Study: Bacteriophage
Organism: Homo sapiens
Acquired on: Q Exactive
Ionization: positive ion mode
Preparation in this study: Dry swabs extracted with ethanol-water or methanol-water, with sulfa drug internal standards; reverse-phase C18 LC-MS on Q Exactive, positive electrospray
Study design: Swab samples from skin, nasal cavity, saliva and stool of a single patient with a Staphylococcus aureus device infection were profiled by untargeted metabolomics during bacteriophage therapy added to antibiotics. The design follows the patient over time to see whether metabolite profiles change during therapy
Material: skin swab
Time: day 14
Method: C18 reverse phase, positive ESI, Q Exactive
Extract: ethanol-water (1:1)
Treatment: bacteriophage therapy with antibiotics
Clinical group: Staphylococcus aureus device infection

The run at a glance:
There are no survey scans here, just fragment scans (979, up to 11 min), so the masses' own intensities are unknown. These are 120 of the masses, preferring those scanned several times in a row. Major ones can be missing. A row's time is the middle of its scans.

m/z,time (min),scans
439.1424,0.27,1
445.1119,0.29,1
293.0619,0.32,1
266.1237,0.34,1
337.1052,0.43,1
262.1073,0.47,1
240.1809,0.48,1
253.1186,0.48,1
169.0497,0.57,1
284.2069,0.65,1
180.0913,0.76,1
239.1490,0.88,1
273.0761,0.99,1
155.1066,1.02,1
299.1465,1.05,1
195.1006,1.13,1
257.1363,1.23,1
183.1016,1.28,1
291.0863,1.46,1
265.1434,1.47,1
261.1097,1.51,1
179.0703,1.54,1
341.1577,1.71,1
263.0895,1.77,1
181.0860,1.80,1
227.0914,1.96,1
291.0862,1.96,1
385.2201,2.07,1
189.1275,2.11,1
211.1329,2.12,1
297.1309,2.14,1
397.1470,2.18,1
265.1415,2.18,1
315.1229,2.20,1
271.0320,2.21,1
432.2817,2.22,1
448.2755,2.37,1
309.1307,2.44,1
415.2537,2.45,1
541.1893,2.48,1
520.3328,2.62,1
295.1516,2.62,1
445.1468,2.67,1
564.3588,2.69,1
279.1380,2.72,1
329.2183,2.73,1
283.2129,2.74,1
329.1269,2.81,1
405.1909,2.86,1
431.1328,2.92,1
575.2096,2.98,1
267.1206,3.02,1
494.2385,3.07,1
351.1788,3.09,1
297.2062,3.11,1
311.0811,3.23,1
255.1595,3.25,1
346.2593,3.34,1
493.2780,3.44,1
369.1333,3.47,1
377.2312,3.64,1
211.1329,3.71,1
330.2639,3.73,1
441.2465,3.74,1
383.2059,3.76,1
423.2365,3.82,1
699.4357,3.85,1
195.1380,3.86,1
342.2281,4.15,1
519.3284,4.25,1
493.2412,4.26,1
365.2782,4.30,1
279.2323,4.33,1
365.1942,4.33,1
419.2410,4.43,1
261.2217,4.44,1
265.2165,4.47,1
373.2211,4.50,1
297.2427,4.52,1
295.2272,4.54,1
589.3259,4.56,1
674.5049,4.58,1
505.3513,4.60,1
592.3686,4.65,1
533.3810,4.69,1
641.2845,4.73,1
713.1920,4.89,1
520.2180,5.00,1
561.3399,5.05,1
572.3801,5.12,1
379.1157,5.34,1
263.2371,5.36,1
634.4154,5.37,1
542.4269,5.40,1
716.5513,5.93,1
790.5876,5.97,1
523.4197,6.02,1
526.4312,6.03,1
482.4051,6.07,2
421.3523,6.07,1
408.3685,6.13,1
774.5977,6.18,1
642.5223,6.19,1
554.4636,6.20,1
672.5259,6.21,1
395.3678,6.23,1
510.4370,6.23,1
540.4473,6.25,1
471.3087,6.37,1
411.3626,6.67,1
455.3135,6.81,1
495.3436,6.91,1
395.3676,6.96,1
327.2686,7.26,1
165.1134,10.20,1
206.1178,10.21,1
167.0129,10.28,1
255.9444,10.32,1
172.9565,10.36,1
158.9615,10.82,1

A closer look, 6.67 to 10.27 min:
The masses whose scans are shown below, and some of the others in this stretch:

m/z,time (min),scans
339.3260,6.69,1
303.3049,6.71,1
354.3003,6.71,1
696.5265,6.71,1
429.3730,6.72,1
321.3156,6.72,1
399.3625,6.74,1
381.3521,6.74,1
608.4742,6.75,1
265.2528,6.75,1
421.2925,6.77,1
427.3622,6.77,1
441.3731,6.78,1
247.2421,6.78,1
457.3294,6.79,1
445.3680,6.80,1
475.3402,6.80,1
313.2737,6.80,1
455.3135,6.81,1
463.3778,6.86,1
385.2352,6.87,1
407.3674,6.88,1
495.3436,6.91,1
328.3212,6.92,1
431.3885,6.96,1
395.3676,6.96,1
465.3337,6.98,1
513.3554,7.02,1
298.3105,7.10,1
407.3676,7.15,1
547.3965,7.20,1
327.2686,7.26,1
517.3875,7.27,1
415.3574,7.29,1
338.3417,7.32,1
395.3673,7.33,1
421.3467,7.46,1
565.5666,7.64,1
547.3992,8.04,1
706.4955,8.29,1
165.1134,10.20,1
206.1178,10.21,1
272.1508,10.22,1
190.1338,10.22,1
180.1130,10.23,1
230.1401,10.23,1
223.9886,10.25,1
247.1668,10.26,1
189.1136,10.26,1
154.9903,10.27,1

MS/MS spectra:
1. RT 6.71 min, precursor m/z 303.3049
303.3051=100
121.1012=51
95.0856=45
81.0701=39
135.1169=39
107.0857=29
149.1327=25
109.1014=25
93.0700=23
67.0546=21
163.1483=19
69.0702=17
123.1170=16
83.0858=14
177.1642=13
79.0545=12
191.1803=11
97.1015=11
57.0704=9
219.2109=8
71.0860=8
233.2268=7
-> Composition C22H39+; not identified further. Confidence 0.98.
Ranked candidates for C22H40O [M+H-H2O]+:
- 2-ethyl-3-[(2Z,5Z)-octadeca-2,5-dienyl]oxirane, CCCCCCCCCCCCC=CCC=CCC1OC1CC: 5%
- CCC=CCC=CCC=CC(O)CCCCCCCCCCC (in silico): 3%
- 2-dodecyl-3-[(2Z,5Z)-octa-2,5-dienyl]oxirane, CCC=CCC=CCC1OC1CCCCCCCCCCCC: 3%
- other: 89%
Peaks:
- m/z 57.0704 C4H9+
- m/z 67.0546 C5H7+
- m/z 69.0702 C5H9+
- m/z 71.0860 C5H11+
- m/z 79.0545 C6H7+
- m/z 81.0701 C6H9+
- m/z 83.0858 C6H11+
- m/z 93.0700 C7H9+
- m/z 95.0856 C7H11+
- m/z 97.1015 C7H13+
- m/z 107.0857 C8H11+
- m/z 109.1014 C8H13+
- m/z 121.1012 C9H13+
- m/z 123.1170 C9H15+
- m/z 135.1169 C10H15+
- m/z 149.1327 C11H17+
- m/z 163.1483 C12H19+
- m/z 177.1642 C13H21+
- m/z 191.1803 C14H23+
- m/z 219.2109 C16H27+ (C6H12 lost)
- m/z 233.2268 C17H29+ (C5H10 lost)
- m/z 303.3051 C22H39+ (precursor)

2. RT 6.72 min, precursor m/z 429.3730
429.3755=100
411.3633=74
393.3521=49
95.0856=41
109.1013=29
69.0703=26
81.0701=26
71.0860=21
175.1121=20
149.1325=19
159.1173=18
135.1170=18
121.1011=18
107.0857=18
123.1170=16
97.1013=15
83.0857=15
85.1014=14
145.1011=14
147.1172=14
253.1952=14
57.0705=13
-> Likely formula C29H48O2 ([M+H]+, ion C29H49O2+). Confidence 0.77. Class: Steroids and steroid derivatives.
Ranked candidates for C29H48O2 [M+H]+:
- Stigmastane-3,6-dione, CCC(CCC(C)C1CCC2C3CC(=O)C4CC(=O)CCC4(C)C3CCC12C)C(C)C: 8%
- CCC(CCC(C)C1CCC2C3C(=O)C=C4CC(O)CCC4(C)C3CCC12C)C(C)C: 8%
- other: 84%
Peaks:
- m/z 57.0705 C4H9+
- m/z 69.0703 C5H9+
- m/z 71.0860 C5H11+
- m/z 81.0701 C6H9+
- m/z 83.0857 C6H11+
- m/z 85.1014 C6H13+
- m/z 95.0856 C7H11+
- m/z 97.1013 C7H13+
- m/z 107.0857 C8H11+
- m/z 109.1013 C8H13+
- m/z 121.1011 C9H13+
- m/z 123.1170 C9H15+
- m/z 135.1170 C10H15+
- m/z 145.1011 C11H13+
- m/z 147.1172 C11H15+
- m/z 149.1325 C11H17+
- m/z 159.1173 C12H15+
- m/z 175.1121 C12H15O+
- m/z 393.3521 C29H45+ (2 H2O lost)
- m/z 411.3633 C29H47O+ (H2O lost)
- m/z 429.3755 C29H49O2+ (precursor)

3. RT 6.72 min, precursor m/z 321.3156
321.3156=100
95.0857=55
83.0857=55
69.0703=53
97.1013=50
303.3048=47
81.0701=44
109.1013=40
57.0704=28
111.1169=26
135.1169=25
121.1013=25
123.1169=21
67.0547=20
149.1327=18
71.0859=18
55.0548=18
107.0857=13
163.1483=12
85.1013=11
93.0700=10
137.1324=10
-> Composition C22H41O+; not identified further. Confidence 1.00. Class: Fatty Acyls.
Peaks:
- m/z 55.0548 C4H7+
- m/z 57.0704 C4H9+
- m/z 67.0547 C5H7+
- m/z 69.0703 C5H9+
- m/z 71.0859 C5H11+
- m/z 81.0701 C6H9+
- m/z 83.0857 C6H11+
- m/z 85.1013 C6H13+
- m/z 93.0700 C7H9+
- m/z 95.0857 C7H11+
- m/z 97.1013 C7H13+
- m/z 107.0857 C8H11+
- m/z 109.1013 C8H13+
- m/z 111.1169 C8H15+
- m/z 121.1013 C9H13+
- m/z 123.1169 C9H15+
- m/z 135.1169 C10H15+
- m/z 137.1324 C10H17+
- m/z 149.1327 C11H17+
- m/z 163.1483 C12H19+
- m/z 303.3048 C22H39+ (H2O lost)
- m/z 321.3156 C22H41O+ (precursor)

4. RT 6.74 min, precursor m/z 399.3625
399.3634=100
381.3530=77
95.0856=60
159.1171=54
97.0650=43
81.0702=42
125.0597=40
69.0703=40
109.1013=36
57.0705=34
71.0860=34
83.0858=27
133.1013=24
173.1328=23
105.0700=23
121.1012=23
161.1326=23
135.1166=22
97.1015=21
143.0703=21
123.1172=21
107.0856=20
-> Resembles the [M+H-H2O]+ spectrum of 7alpha-Hydroxycholesterol (CC(C)CCCC(C)C1CCC2C3C(O)C=C4CC(O)CCC4(C)C3CCC12C, m/z 385.3465); the precursor differs by +CH2. That gives C28H47O+. Likely change: one more CH2 (methylated form or homolog). The formula is firmer than the structure.
Peaks:
- m/z 57.0705 C4H9+
- m/z 69.0703 C5H9+
- m/z 71.0860 C5H11+
- m/z 81.0702 C6H9+
- m/z 83.0858 C6H11+
- m/z 95.0856 C7H11+
- m/z 97.1015 C7H13+
- m/z 105.0700 C8H9+
- m/z 107.0856 C8H11+
- m/z 109.1013 C8H13+
- m/z 121.1012 C9H13+
- m/z 123.1172 C9H15+
- m/z 133.1013 C10H13+
- m/z 135.1166 C10H15+
- m/z 159.1171 C12H15+
- m/z 161.1326 C12H17+
- m/z 173.1328 C13H17+
- m/z 381.3530 C28H45+ (H2O lost)
- m/z 399.3634 C28H47O+ (precursor)

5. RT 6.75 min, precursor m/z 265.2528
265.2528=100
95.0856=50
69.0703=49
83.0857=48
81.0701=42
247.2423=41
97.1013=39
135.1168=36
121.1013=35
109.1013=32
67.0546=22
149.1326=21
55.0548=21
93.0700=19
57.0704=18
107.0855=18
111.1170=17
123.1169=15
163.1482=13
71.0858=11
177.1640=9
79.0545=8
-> FA 18:1, C18H34O2, [M+H-H2O]+ (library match). The chain is known only by its carbons and double bonds. (fatty acid).
Peaks:
- m/z 55.0548 C4H7+
- m/z 57.0704 C4H9+
- m/z 67.0546 C5H7+
- m/z 69.0703 C5H9+
- m/z 71.0858 C5H11+
- m/z 79.0545 C6H7+
- m/z 81.0701 C6H9+
- m/z 83.0857 C6H11+
- m/z 93.0700 C7H9+
- m/z 95.0856 C7H11+
- m/z 97.1013 C7H13+
- m/z 107.0855 C8H11+
- m/z 109.1013 C8H13+
- m/z 111.1170 C8H15+
- m/z 121.1013 C9H13+
- m/z 123.1169 C9H15+
- m/z 135.1168 C10H15+
- m/z 149.1326 C11H17+
- m/z 163.1482 C12H19+
- m/z 177.1640 C13H21+ (C5H12O lost)
- m/z 247.2423 C18H31+ (H2O lost)
- m/z 265.2528 C18H33O+ (precursor)

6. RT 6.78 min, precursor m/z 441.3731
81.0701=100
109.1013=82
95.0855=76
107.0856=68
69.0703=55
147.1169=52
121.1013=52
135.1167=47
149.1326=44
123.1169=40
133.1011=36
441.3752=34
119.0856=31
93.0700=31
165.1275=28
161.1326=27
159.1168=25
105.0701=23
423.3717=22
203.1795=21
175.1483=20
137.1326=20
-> Composition C30H49O2+; not identified further. Confidence 1.00. Class: Prenol lipids.
Ranked candidates for C30H48O2 [M+H]+:
- allobetulone, CC1(C)CCC23CCC4(C)C(CCC5C6(C)CCC(=O)C(C)(C)C6CCC54C)C2C1OC3: 8%
- Betulinaldehyde, C=C(C)C1CCC2(C=O)CCC3(C)C(CCC4C5(C)CCC(O)C(C)(C)C5CCC43C)C12: 4%
- CC1(C)CCC23CCC4(C)C(CCC5C6(C)C(=O)CCC(C)(C)C6CCC54C)C2C1OC3: 4%
- C=C(C=O)C1CCC2(C)CCC3(C)C(CCC4C5(C)CCC(O)C(C)(C)C5CCC43C)C12: 3%
- other: 81%
Peaks:
- m/z 69.0703 C5H9+
- m/z 81.0701 C6H9+
- m/z 93.0700 C7H9+
- m/z 95.0855 C7H11+
- m/z 105.0701 C8H9+
- m/z 107.0856 C8H11+
- m/z 109.1013 C8H13+
- m/z 119.0856 C9H11+
- m/z 121.1013 C9H13+
- m/z 123.1169 C9H15+
- m/z 133.1011 C10H13+
- m/z 135.1167 C10H15+
- m/z 137.1326 C10H17+
- m/z 147.1169 C11H15+
- m/z 149.1326 C11H17+
- m/z 159.1168 C12H15+
- m/z 161.1326 C12H17+
- m/z 165.1275 C11H17O+
- m/z 175.1483 C13H19+
- m/z 203.1795 C15H23+
- m/z 441.3752 C30H49O2+ (precursor)

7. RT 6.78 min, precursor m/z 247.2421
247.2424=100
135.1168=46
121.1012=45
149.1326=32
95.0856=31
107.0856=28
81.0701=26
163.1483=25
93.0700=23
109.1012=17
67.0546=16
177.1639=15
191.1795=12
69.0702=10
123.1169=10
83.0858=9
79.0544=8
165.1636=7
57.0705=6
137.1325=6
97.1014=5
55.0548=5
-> Elutes with scan 5, and together they fit one molecule, C18H34O2, as [M+H-H2O]+ there and [M+H-2H2O]+ here. So this ion is probably C18H31+.
Peaks:
- m/z 55.0548 C4H7+
- m/z 57.0705 C4H9+
- m/z 67.0546 C5H7+
- m/z 69.0702 C5H9+
- m/z 79.0544 C6H7+
- m/z 81.0701 C6H9+
- m/z 83.0858 C6H11+
- m/z 93.0700 C7H9+
- m/z 95.0856 C7H11+
- m/z 97.1014 C7H13+
- m/z 107.0856 C8H11+
- m/z 109.1012 C8H13+
- m/z 121.1012 C9H13+
- m/z 123.1169 C9H15+
- m/z 135.1168 C10H15+
- m/z 137.1325 C10H17+
- m/z 149.1326 C11H17+ (C7H14 lost)
- m/z 163.1483 C12H19+ (C6H12 lost)
- m/z 165.1636 C12H21+ (C6H10 lost)
- m/z 177.1639 C13H21+ (C5H10 lost)
- m/z 191.1795 C14H23+ (C4H8 lost)
- m/z 247.2424 C18H31+ (precursor)

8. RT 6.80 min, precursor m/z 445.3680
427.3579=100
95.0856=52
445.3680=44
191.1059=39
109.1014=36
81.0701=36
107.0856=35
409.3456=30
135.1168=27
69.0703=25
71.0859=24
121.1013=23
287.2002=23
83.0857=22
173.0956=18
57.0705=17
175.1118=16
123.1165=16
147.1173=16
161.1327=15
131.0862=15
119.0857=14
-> Likely formula C29H48O3 ([M+H]+, ion C29H49O3+). Confidence 0.94. Class: Steroids and steroid derivatives.
Peaks:
- m/z 57.0705 C4H9+
- m/z 69.0703 C5H9+
- m/z 71.0859 C5H11+
- m/z 81.0701 C6H9+
- m/z 83.0857 C6H11+
- m/z 95.0856 C7H11+
- m/z 107.0856 C8H11+
- m/z 109.1014 C8H13+
- m/z 119.0857 C9H11+
- m/z 121.1013 C9H13+
- m/z 123.1165 C9H15+
- m/z 131.0862 C10H11+
- m/z 135.1168 C10H15+
- m/z 147.1173 C11H15+
- m/z 161.1327 C12H17+
- m/z 173.0956 C12H13O+
- m/z 175.1118 C12H15O+
- m/z 191.1059 C12H15O2+
- m/z 287.2002 C19H27O2+
- m/z 409.3456 C29H45O+ (2 H2O lost)
- m/z 427.3579 C29H47O2+ (H2O lost)
- m/z 445.3680 C29H49O3+ (precursor)

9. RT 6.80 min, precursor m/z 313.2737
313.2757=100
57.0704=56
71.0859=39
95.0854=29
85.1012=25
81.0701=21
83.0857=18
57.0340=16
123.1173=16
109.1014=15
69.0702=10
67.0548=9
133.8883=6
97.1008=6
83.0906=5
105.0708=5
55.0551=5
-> Composition C19H37O3+; not identified further. Confidence 1.00. Class: Glycerolipids.
Peaks:
- m/z 55.0551 C4H7+
- m/z 57.0340 C3H5O+
- m/z 57.0704 C4H9+
- m/z 67.0548 C5H7+
- m/z 69.0702 C5H9+
- m/z 71.0859 C5H11+
- m/z 81.0701 C6H9+
- m/z 83.0857 C6H11+
- m/z 85.1012 C6H13+
- m/z 95.0854 C7H11+
- m/z 97.1008 C7H13+
- m/z 105.0708 C8H9+
- m/z 109.1014 C8H13+
- m/z 123.1173 C9H15+
- m/z 313.2757 C19H37O3+ (precursor)

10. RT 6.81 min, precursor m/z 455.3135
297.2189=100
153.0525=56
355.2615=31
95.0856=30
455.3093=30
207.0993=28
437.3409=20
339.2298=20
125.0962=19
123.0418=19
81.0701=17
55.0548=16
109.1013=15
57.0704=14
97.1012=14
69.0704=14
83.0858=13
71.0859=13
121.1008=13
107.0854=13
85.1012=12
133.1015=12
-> Candidate ion formulas, none certain: C27H44NaO4+, score 0.11. Low-mass fragments fit 133.1015 C10H13+, 125.0962 C8H13O+, 121.1008 C9H13+, 109.1013 C8H13+, 107.0854 C8H11+, 97.1012 C7H13+, 95.0856 C7H11+, 85.1012 C6H13+, 83.0858 C6H11+, 81.0701 C6H9+, 71.0859 C5H11+, 69.0704 C5H9+, 57.0704 C4H9+, 55.0548 C4H7+.

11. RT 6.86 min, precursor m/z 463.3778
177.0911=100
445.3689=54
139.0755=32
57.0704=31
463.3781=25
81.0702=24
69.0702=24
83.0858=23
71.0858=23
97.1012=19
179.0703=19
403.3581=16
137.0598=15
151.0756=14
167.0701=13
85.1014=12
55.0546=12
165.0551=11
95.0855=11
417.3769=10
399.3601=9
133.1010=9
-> Composition C29H51O4+; not identified further. Confidence 0.99.
Peaks:
- m/z 55.0546 C4H7+
- m/z 57.0704 C4H9+
- m/z 69.0702 C5H9+
- m/z 71.0858 C5H11+
- m/z 81.0702 C6H9+
- m/z 83.0858 C6H11+
- m/z 85.1014 C6H13+
- m/z 95.0855 C7H11+
- m/z 97.1012 C7H13+
- m/z 133.1010 C10H13+
- m/z 137.0598 C8H9O2+
- m/z 139.0755 C8H11O2+
- m/z 151.0756 C9H11O2+
- m/z 165.0551 C9H9O3+
- m/z 167.0701 C9H11O3+
- m/z 177.0911 C11H13O2+
- m/z 179.0703 C10H11O3+
- m/z 403.3581 C27H47O2+ (C2H4O2 lost)
- m/z 445.3689 C29H49O3+ (H2O lost)
- m/z 463.3781 C29H51O4+ (precursor)

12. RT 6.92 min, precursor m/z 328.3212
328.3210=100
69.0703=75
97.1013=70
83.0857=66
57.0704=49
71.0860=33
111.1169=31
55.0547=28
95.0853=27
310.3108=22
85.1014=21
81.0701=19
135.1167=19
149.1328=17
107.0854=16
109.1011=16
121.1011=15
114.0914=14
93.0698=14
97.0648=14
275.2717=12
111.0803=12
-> Composition C20H42NO2+; not identified further. Confidence 1.00. Class: Fatty Acyls.
Peaks:
- m/z 55.0547 C4H7+
- m/z 57.0704 C4H9+
- m/z 69.0703 C5H9+
- m/z 71.0860 C5H11+
- m/z 81.0701 C6H9+
- m/z 83.0857 C6H11+
- m/z 85.1014 C6H13+
- m/z 93.0698 C7H9+
- m/z 95.0853 C7H11+
- m/z 97.0648 C6H9O+
- m/z 97.1013 C7H13+
- m/z 107.0854 C8H11+
- m/z 109.1011 C8H13+
- m/z 111.0803 C7H11O+
- m/z 111.1169 C8H15+
- m/z 114.0914 C6H12NO+
- m/z 121.1011 C9H13+
- m/z 135.1167 C10H15+
- m/z 149.1328 C11H17+
- m/z 310.3108 C20H40NO+ (H2O lost)
- m/z 328.3210 C20H42NO2+ (precursor)

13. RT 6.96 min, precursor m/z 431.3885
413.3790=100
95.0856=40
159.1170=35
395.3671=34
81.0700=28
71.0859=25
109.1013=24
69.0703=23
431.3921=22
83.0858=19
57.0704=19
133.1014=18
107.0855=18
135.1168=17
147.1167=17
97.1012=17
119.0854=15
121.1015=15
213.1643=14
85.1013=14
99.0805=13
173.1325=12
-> Likely formula C29H50O2 ([M+H]+, ion C29H51O2+). Confidence 0.95. Class: Steroids and steroid derivatives.
Ranked candidates for C29H50O2 [M+H]+:
- Stigmast-4-ene-3,6-diol, CCC(CCC(C)C1CCC2C3CC(O)C4=CC(O)CCC4(C)C3CCC12C)C(C)C: 19%
- CCC(CCC(C)C1CCC2C3CC4OC45CC(O)CCC5(C)C3CCC12C)C(C)C: 4%
- 24-Ethylcholest-14-ene-3,16-diol, CCC(CCC(C)C1C(O)C=C2C3CCC4CC(O)CCC4(C)C3CCC21C)C(C)C: 4%
- other: 73%
Peaks:
- m/z 57.0704 C4H9+
- m/z 69.0703 C5H9+
- m/z 71.0859 C5H11+
- m/z 81.0700 C6H9+
- m/z 83.0858 C6H11+
- m/z 85.1013 C6H13+
- m/z 95.0856 C7H11+
- m/z 97.1012 C7H13+
- m/z 99.0805 C6H11O+
- m/z 107.0855 C8H11+
- m/z 109.1013 C8H13+
- m/z 119.0854 C9H11+
- m/z 121.1015 C9H13+
- m/z 133.1014 C10H13+
- m/z 135.1168 C10H15+
- m/z 147.1167 C11H15+
- m/z 159.1170 C12H15+
- m/z 173.1325 C13H17+
- m/z 213.1643 C16H21+
- m/z 395.3671 C29H47+ (2 H2O lost)
- m/z 413.3790 C29H49O+ (H2O lost)
- m/z 431.3921 C29H51O2+ (precursor)

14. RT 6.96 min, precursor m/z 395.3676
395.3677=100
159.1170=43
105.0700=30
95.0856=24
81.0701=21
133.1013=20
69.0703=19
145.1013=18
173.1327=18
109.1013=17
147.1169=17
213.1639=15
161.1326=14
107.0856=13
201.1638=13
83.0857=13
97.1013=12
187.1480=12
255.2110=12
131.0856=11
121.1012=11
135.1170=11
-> Comes out with scan 13, and the two masses fit one molecule, C29H50O2, as [M+H]+ there and [M+H-2H2O]+ here. So this ion is probably C29H47+.
Peaks:
- m/z 69.0703 C5H9+
- m/z 81.0701 C6H9+
- m/z 83.0857 C6H11+
- m/z 95.0856 C7H11+
- m/z 97.1013 C7H13+
- m/z 105.0700 C8H9+
- m/z 107.0856 C8H11+
- m/z 109.1013 C8H13+
- m/z 121.1012 C9H13+
- m/z 131.0856 C10H11+
- m/z 133.1013 C10H13+
- m/z 135.1170 C10H15+
- m/z 145.1013 C11H13+
- m/z 147.1169 C11H15+
- m/z 159.1170 C12H15+
- m/z 161.1326 C12H17+
- m/z 173.1327 C13H17+
- m/z 187.1480 C14H19+
- m/z 201.1638 C15H21+
- m/z 213.1639 C16H21+
- m/z 255.2110 C19H27+
- m/z 395.3677 C29H47+ (precursor)

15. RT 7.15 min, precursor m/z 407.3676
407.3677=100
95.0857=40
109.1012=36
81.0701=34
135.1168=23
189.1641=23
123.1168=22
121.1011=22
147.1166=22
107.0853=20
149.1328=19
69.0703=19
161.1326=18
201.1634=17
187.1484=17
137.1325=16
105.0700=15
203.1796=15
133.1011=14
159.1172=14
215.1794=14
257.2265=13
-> Composition C30H47+; not identified further. Confidence 0.97.
Peaks:
- m/z 69.0703 C5H9+
- m/z 81.0701 C6H9+
- m/z 95.0857 C7H11+
- m/z 105.0700 C8H9+
- m/z 107.0853 C8H11+
- m/z 109.1012 C8H13+
- m/z 121.1011 C9H13+
- m/z 123.1168 C9H15+
- m/z 133.1011 C10H13+
- m/z 135.1168 C10H15+
- m/z 137.1325 C10H17+
- m/z 147.1166 C11H15+
- m/z 149.1328 C11H17+
- m/z 159.1172 C12H15+
- m/z 161.1326 C12H17+
- m/z 187.1484 C14H19+
- m/z 189.1641 C14H21+
- m/z 201.1634 C15H21+
- m/z 203.1796 C15H23+
- m/z 215.1794 C16H23+
- m/z 257.2265 C19H29+
- m/z 407.3677 C30H47+ (precursor)

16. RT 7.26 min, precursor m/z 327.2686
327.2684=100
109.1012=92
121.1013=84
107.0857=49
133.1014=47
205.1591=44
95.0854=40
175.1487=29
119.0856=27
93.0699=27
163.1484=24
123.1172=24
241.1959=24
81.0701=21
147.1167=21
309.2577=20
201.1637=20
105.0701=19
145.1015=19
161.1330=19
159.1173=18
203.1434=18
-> Composition C23H35O+; not identified further. Confidence 0.99.
Peaks:
- m/z 81.0701 C6H9+
- m/z 93.0699 C7H9+
- m/z 95.0854 C7H11+
- m/z 105.0701 C8H9+
- m/z 107.0857 C8H11+
- m/z 109.1012 C8H13+
- m/z 119.0856 C9H11+
- m/z 121.1013 C9H13+
- m/z 123.1172 C9H15+
- m/z 133.1014 C10H13+
- m/z 145.1015 C11H13+
- m/z 147.1167 C11H15+
- m/z 159.1173 C12H15+
- m/z 161.1330 C12H17+
- m/z 163.1484 C12H19+
- m/z 175.1487 C13H19+
- m/z 201.1637 C15H21+
- m/z 203.1434 C14H19O+
- m/z 205.1591 C14H21O+
- m/z 241.1959 C18H25+ (C5H10O lost)
- m/z 309.2577 C23H33+ (H2O lost)
- m/z 327.2684 C23H35O+ (precursor)

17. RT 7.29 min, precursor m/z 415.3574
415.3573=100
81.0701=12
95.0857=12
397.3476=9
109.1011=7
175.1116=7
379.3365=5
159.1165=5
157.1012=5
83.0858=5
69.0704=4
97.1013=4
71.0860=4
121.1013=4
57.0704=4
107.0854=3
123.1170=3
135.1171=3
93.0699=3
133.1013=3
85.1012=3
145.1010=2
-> Likely formula C28H46O2 ([M+H]+, ion C28H47O2+). Confidence 0.90. Class: Steroids and steroid derivatives.
Ranked candidates for C28H46O2 [M+H]+:
- 7-Ketocampesterol, CC(C)C(C)CCC(C)C1CCC2C3C(=O)C=C4CC(O)CCC4(C)C3CCC12C: 36%
- CC(C)C(C)CCC(C)C1CCC2C3C(C=O)=C4CC(O)CCC4(C)C3CCC12C: 14%
- CCC(CCCC1CCC2C3C(=O)C=C4CC(O)CCC4(C)C3CCC12C)C(C)C: 11%
- CC(C)C(C)CCC(C)C1CCC2C3C(=O)C(=O)C4CCCCC4(C)C3CCC12C: 7%
- CC(CCCC(C)(C)C)C1CCC2C3C(=O)C=C4CC(O)CCC4(C)C3CCC12C: 4%
- other: 28%
Peaks:
- m/z 57.0704 C4H9+
- m/z 69.0704 C5H9+
- m/z 71.0860 C5H11+
- m/z 81.0701 C6H9+
- m/z 83.0858 C6H11+
- m/z 85.1012 C6H13+
- m/z 93.0699 C7H9+
- m/z 95.0857 C7H11+
- m/z 97.1013 C7H13+
- m/z 107.0854 C8H11+
- m/z 109.1011 C8H13+
- m/z 121.1013 C9H13+
- m/z 123.1170 C9H15+
- m/z 133.1013 C10H13+
- m/z 135.1171 C10H15+
- m/z 145.1010 C11H13+
- m/z 157.1012 C12H13+
- m/z 159.1165 C12H15+
- m/z 175.1116 C12H15O+
- m/z 379.3365 C28H43+ (2 H2O lost)
- m/z 397.3476 C28H45O+ (H2O lost)
- m/z 415.3573 C28H47O2+ (precursor)

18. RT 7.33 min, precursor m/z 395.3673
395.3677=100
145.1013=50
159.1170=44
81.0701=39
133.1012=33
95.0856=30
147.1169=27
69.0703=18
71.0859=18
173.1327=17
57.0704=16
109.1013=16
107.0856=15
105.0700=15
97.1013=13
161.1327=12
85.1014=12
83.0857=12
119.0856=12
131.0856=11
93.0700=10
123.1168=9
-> Composition C29H47+; not identified further. Confidence 0.99. Class: Steroids and steroid derivatives.
Peaks:
- m/z 57.0704 C4H9+
- m/z 69.0703 C5H9+
- m/z 71.0859 C5H11+
- m/z 81.0701 C6H9+
- m/z 83.0857 C6H11+
- m/z 85.1014 C6H13+
- m/z 93.0700 C7H9+
- m/z 95.0856 C7H11+
- m/z 97.1013 C7H13+
- m/z 105.0700 C8H9+
- m/z 107.0856 C8H11+
- m/z 109.1013 C8H13+
- m/z 119.0856 C9H11+
- m/z 123.1168 C9H15+
- m/z 131.0856 C10H11+
- m/z 133.1012 C10H13+
- m/z 145.1013 C11H13+
- m/z 147.1169 C11H15+
- m/z 159.1170 C12H15+
- m/z 161.1327 C12H17+
- m/z 173.1327 C13H17+
- m/z 395.3677 C29H47+ (precursor)

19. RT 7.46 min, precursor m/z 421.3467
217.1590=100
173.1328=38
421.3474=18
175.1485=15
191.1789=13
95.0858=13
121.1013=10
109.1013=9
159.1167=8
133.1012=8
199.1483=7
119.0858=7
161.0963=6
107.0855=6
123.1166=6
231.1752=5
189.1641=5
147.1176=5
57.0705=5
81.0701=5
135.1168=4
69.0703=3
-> Composition C30H45O+; not identified further. Confidence 0.99. Class: Prenol lipids.
Peaks:
- m/z 57.0705 C4H9+
- m/z 81.0701 C6H9+
- m/z 95.0858 C7H11+
- m/z 107.0855 C8H11+
- m/z 109.1013 C8H13+
- m/z 119.0858 C9H11+
- m/z 121.1013 C9H13+
- m/z 123.1166 C9H15+
- m/z 133.1012 C10H13+
- m/z 135.1168 C10H15+
- m/z 147.1176 C11H15+
- m/z 159.1167 C12H15+
- m/z 161.0963 C11H13O+
- m/z 173.1328 C13H17+
- m/z 175.1485 C13H19+
- m/z 189.1641 C14H21+
- m/z 191.1789 C14H23+
- m/z 199.1483 C15H19+
- m/z 217.1590 C15H21O+
- m/z 231.1752 C16H23O+
- m/z 421.3474 C30H45O+ (precursor)

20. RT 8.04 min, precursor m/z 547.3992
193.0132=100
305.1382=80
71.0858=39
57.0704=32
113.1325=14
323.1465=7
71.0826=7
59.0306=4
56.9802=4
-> Composition C33H55O6+; not identified further. Confidence 1.00. Class: Benzene and substituted derivatives.
Peaks:
- m/z 57.0704 C4H9+
- m/z 71.0858 C5H11+
- m/z 113.1325 C8H17+
- m/z 193.0132 C9H5O5+
- m/z 305.1382 C17H21O5+

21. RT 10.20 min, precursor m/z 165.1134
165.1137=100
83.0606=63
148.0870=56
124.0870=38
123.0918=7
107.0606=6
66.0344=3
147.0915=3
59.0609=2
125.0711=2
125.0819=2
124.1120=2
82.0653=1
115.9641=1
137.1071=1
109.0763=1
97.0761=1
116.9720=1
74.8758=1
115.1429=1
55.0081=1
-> Composition C8H13N4+; not identified further. Confidence 1.00.
Peaks:
- m/z 66.0344 C4H4N+ (C4H9N3 lost)
- m/z 83.0606 C4H7N2+ (C4H6N2 lost)
- m/z 107.0606 C6H7N2+ (C2H6N2 lost)
- m/z 123.0918 C7H11N2+ (CH2N2 lost)
- m/z 124.0870 C6H10N3+ (C2H3N lost)
- m/z 148.0870 C8H10N3+ (NH3 lost)
- m/z 165.1137 C8H13N4+ (precursor)

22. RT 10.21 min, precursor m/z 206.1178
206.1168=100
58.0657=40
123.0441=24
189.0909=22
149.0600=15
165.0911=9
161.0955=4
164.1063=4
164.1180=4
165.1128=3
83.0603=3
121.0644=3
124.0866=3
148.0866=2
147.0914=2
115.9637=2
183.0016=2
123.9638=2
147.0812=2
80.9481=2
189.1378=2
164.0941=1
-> Composition C12H16NO2+; not identified further. Confidence 0.99.
Peaks:
- m/z 58.0657 C3H8N+
- m/z 121.0644 C8H9O+ (C4H7NO lost)
- m/z 123.0441 C7H7O2+ (C5H9N lost)
- m/z 147.0812 C10H11O+ (C2H5NO lost)
- m/z 149.0600 C9H9O2+ (C3H7N lost)
- m/z 161.0955 C11H13O+ (CH3NO lost)
- m/z 164.1063 C10H14NO+ (C2H2O lost)
- m/z 165.0911 C10H13O2+ (C2H3N lost)
- m/z 189.0909 C12H13O2+ (NH3 lost)
- m/z 206.1168 C12H16NO2+ (precursor)

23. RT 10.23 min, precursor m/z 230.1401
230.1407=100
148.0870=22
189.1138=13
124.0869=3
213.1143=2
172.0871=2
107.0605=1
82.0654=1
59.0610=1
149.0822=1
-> Composition C12H16N5+; not identified further. Confidence 1.00. Class: Diazines.
Peaks:
- m/z 82.0654 C5H8N+
- m/z 107.0605 C6H7N2+
- m/z 124.0869 C6H10N3+
- m/z 148.0870 C8H10N3+ (C4H6N2 lost)
- m/z 172.0871 C10H10N3+ (C2H6N2 lost)
- m/z 189.1138 C10H13N4+ (C2H3N lost)
- m/z 213.1143 C12H13N4+ (NH3 lost)
- m/z 230.1407 C12H16N5+ (precursor)

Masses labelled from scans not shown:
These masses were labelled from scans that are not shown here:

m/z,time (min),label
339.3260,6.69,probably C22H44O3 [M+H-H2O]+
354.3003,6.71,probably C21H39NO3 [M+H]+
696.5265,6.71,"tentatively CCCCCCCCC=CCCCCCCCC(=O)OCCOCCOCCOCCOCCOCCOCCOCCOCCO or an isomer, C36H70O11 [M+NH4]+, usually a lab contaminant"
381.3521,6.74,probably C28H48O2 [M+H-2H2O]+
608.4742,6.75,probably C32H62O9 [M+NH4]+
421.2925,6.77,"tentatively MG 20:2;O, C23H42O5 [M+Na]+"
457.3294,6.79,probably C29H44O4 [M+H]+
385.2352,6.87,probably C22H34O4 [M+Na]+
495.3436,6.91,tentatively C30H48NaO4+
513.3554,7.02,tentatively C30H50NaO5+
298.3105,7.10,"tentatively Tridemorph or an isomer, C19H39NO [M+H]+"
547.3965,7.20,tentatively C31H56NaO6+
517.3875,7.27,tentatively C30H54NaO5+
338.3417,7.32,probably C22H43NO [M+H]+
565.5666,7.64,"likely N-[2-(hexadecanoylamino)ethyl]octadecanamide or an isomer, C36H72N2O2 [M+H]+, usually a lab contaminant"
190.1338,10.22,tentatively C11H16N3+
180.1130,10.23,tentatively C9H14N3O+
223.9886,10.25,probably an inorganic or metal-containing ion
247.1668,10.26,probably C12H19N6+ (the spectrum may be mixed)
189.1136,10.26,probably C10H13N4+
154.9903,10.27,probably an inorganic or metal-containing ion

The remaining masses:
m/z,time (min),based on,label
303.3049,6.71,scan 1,C22H39+
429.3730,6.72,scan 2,probably C29H48O2 [M+H]+
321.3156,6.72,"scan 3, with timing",probably [M+H-2H2O]+ of the molecule that gives 339.3260 (C22H44O3)
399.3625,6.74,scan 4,C28H47O+
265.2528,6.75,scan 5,"putatively FA 18:1, C18H34O2 [M+H-H2O]+"
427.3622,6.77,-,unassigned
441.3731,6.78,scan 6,C30H49O2+
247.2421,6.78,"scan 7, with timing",probably [M+H-2H2O]+ of the molecule that gives 265.2528 (putatively FA 18:1)
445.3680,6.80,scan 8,probably C29H48O3 [M+H]+
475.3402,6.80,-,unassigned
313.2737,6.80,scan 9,C19H37O3+
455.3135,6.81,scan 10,unassigned
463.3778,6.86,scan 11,C29H51O4+
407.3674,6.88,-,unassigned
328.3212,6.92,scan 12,C20H42NO2+
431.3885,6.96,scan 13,probably C29H50O2 [M+H]+
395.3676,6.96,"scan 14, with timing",probably [M+H-2H2O]+ of the molecule that gives 431.3885 (C29H50O2)
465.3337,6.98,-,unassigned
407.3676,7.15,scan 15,C30H47+
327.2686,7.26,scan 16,C23H35O+
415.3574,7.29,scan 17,probably C28H46O2 [M+H]+
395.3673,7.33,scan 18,C29H47+
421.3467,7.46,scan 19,C30H45O+
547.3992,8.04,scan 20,C33H55O6+
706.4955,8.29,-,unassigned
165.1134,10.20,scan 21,C8H13N4+
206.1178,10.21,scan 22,C12H16NO2+
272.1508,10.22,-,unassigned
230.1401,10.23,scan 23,C12H16N5+

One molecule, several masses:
- At 6.69 min, 2 masses probably come from one molecule, C22H44O3: 339.3260 [M+H-H2O]+ and 321.3156 [M+H-2H2O]+.
- At 6.75 min, 2 masses probably come from one molecule, putatively FA 18:1 (C18H34O2): 265.2528 [M+H-H2O]+ and 247.2421 [M+H-2H2O]+.
- At 6.96 min, 2 masses probably come from one molecule, C29H50O2: 431.3885 [M+H]+ and 395.3676 [M+H-2H2O]+.